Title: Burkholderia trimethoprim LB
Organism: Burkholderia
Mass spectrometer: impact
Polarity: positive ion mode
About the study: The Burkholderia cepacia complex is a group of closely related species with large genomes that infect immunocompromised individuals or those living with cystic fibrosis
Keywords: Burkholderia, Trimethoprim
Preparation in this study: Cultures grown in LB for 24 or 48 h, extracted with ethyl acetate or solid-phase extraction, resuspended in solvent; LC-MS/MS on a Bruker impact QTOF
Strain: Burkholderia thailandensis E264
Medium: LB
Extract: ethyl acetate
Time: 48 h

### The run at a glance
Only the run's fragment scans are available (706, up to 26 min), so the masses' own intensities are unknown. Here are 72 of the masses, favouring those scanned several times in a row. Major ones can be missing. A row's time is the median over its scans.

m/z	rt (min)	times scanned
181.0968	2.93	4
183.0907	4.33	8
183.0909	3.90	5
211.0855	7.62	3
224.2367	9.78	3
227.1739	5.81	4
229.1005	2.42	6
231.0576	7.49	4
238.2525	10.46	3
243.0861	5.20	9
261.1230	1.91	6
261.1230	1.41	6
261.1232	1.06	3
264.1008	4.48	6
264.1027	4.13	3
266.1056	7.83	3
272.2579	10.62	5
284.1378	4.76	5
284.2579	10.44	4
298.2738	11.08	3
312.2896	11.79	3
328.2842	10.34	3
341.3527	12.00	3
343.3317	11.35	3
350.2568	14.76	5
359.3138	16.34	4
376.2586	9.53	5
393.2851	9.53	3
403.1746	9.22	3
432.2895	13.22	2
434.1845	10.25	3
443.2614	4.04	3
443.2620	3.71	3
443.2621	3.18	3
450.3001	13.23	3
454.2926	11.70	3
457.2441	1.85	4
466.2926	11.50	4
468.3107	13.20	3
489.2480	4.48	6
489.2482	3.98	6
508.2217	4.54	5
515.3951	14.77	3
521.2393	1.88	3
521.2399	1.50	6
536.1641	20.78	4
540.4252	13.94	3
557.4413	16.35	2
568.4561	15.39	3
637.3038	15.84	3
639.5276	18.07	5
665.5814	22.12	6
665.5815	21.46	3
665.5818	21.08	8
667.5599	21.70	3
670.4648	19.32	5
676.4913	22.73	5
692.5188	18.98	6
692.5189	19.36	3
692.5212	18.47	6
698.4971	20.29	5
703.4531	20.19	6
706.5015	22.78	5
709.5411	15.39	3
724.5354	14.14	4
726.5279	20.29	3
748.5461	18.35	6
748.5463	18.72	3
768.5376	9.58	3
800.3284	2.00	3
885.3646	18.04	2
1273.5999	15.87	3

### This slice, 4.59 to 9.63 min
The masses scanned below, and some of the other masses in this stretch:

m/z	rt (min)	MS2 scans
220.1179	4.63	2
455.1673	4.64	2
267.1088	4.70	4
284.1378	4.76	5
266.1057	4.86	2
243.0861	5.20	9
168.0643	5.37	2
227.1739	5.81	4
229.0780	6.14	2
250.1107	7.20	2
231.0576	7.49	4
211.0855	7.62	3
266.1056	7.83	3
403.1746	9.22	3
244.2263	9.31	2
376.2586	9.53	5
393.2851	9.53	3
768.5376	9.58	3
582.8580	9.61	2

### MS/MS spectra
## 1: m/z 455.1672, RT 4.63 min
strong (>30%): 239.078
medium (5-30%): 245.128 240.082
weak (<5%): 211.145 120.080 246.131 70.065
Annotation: Ion formula probably C24H24N4NaO4+.

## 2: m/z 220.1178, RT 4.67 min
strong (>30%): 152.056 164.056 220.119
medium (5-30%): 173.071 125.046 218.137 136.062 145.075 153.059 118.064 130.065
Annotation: Likely formula C10H13N5O ([M+H]+, ion C10H14N5O+).
Peak assignments: 220.119 C10H14N5O+ precursor; 164.056 C6H6N5O+ loss of C4H8; 152.056 C5H6N5O+ loss of C5H8; 145.075 C9H9N2+ loss of CH5N3O; 136.062 C5H6N5+ loss of C5H8O; 125.046 C4H5N4O+ loss of C6H9N; 118.064 C8H8N+

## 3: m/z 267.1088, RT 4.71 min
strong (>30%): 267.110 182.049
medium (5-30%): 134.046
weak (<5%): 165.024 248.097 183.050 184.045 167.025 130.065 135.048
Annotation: Ion formula probably C16H15N2O2+. This ion alone may not settle the call.
Peak assignments: 267.110 C16H15N2O2+ precursor; 130.065 C9H8N+

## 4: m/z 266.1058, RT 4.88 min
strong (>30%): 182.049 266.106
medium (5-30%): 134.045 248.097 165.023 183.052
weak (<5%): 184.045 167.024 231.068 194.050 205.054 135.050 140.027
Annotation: Likely CSc1nc(NCC=C(C)CO)c2[nH]cnc2n1 (C11H15N5OS, [M+H]+).
Peak assignments: 266.106 C11H16N5OS+ precursor; 248.097 C11H14N5S+ loss of H2O; 182.049 C6H8N5S+ loss of C5H8O; 165.023 C6H5N4S+; 134.045 C5H4N5+
Ranked candidates for C11H15N5OS [M+H]+: CSc1nc(NCC=C(C)CO)c2[nH]cnc2n1 (0.73); none of these (0.27)

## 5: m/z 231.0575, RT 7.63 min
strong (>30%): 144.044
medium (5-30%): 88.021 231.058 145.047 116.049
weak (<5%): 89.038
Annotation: Tentatively 3-(4,5-dihydro-1,3-thiazole-2-carbonyl)-1H-indole, O=C(C1=NCCS1)c1c[nH]c2ccccc12 (C12H10N2OS, [M+H]+).
Peak assignments: 231.058 C12H11N2OS+ precursor; 144.044 C9H6NO+ loss of C3H5NS; 116.049 C8H6N+; 88.021 C3H6NS+
Ranked candidates for C12H10N2OS [M+H]+: 3-(4,5-dihydro-1,3-thiazole-2-carbonyl)-1H-indole, O=C(C1=NCCS1)c1c[nH]c2ccccc12 (0.56); none of these (0.44)

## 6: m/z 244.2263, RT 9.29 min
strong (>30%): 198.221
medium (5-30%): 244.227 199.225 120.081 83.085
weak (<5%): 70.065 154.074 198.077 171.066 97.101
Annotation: Likely formula C14H29NO2 ([M+H]+, ion C14H30NO2+). Class: Carboxylic acids and derivatives.
Peak assignments: 244.227 C14H30NO2+ precursor; 198.221 C13H28N+ loss of CH2O2; 83.085 C6H11+; 70.065 C4H8N+
Ranked candidates for C14H29NO2 [M+H]+: 2-Amino-tetradecanoic acid, CCCCCCCCCCCCC(N)C(=O)O (0.45); CC(C)CCCCCCCCCC(N)C(=O)O (in silico) (0.06); none of these (0.49)

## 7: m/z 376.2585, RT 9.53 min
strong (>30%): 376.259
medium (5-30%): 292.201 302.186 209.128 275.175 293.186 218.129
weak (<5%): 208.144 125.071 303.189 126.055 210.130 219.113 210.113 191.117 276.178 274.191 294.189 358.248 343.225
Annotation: Likely CC(C)(C)C(=O)Nc1cc(NC(=O)C(C)(C)C)cc(NC(=O)C(C)(C)C)c1 (C21H33N3O3, [M+H]+). Class: Benzene and substituted derivatives.
Peak assignments: 376.259 C21H34N3O3+ precursor; 302.186 C17H24N3O2+ loss of C4H10O; 293.186 C16H25N2O3+ loss of C5H9N; 292.201 C16H26N3O2+ loss of C5H8O; 275.175 C16H23N2O2+; 274.191 C16H24N3O+; 219.113 C12H15N2O2+; 218.129 C12H16N3O+; 210.113 C11H16NO3+; 209.128 C11H17N2O2+; 208.144 C11H18N3O+; 191.117 C11H15N2O+; 126.055 C6H8NO2+; 125.071 C6H9N2O+
Ranked candidates for C21H33N3O3 [M+H]+: CC(C)(C)C(=O)Nc1cc(NC(=O)C(C)(C)C)cc(NC(=O)C(C)(C)C)c1 (0.71); none of these (0.29)

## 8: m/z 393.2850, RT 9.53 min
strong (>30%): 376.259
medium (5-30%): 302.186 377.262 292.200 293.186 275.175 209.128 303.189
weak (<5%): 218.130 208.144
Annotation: Appears at about the same time as scan 7, and the two masses fit one molecule, C21H33N3O3, as [M+H]+ there and [M+NH4]+ here. Tentatively CC(C)(C)C(=O)Nc1cc(NC(=O)C(C)(C)C)cc(NC(=O)C(C)(C)C)c1 (C21H33N3O3, [M+NH4]+).
Peak assignments: 376.259 C21H34N3O3+ loss of NH3; 293.186 C16H25N2O3+; 292.200 C16H26N3O2+; 275.175 C16H23N2O2+; 209.128 C11H17N2O2+
Ranked candidates for C21H33N3O3 [M+NH4]+: CC(C)(C)C(=O)Nc1cc(NC(=O)C(C)(C)C)cc(NC(=O)C(C)(C)C)c1 (0.67); N-[3,5-bis(2-methylbutanoylamino)phenyl]-2-methylbutanamide, CCC(C)C(=O)Nc1cc(NC(=O)C(C)CC)cc(NC(=O)C(C)CC)c1 (0.05); none of these (0.28)

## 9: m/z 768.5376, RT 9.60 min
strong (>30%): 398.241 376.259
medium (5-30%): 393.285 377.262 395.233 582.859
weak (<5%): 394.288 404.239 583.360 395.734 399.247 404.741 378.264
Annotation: Elutes with scan 7, and together they fit one molecule, C21H33N3O3, as [M+H]+ there and [2M+NH4]+ here. Tentatively CC(C)(C)C(=O)Nc1cc(NC(=O)C(C)(C)C)cc(NC(=O)C(C)(C)C)c1 (C21H33N3O3, [2M+NH4]+). This ion alone may not settle the call.
Peak assignments: 376.259 C21H34N3O3+

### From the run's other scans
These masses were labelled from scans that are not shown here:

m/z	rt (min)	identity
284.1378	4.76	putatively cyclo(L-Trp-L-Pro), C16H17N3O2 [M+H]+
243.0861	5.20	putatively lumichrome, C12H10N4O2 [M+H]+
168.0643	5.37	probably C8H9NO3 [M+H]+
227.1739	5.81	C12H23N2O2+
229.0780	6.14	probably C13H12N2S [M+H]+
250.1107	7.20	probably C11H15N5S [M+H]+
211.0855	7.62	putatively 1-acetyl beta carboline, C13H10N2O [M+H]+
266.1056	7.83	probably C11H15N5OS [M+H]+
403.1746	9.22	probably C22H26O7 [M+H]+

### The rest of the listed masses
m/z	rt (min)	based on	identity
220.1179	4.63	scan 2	probably C10H13N5O [M+H]+
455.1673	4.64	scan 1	tentatively C24H24N4NaO4+
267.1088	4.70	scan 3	tentatively C16H15N2O2+
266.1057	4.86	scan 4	likely CSc1nc(NCC=C(C)CO)c2[nH]cnc2n1, C11H15N5OS [M+H]+
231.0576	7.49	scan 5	tentatively 3-(4,5-dihydro-1,3-thiazole-2-carbonyl)-1H-indole, C12H10N2OS [M+H]+
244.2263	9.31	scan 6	probably C14H29NO2 [M+H]+
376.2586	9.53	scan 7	likely CC(C)(C)C(=O)Nc1cc(NC(=O)C(C)(C)C)cc(NC(=O)C(C)(C)C)c1, C21H33N3O3 [M+H]+, usually a lab contaminant
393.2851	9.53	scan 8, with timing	probably [M+NH4]+ of the molecule that gives 376.2586 (C21H33N3O3), usually a lab contaminant
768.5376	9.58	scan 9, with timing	probably [2M+NH4]+ of the molecule that gives 376.2586 (C21H33N3O3), usually a lab contaminant
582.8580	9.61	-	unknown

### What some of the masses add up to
- At 9.53 min, 3 masses probably come from one molecule, likely CC(C)(C)C(=O)Nc1cc(NC(=O)C(C)(C)C)cc(NC(=O)C(C)(C)C)c1 (C21H33N3O3), usually a lab contaminant: 376.2586 [M+H]+, 393.2851 [M+NH4]+ and 768.5376 [2M+NH4]+.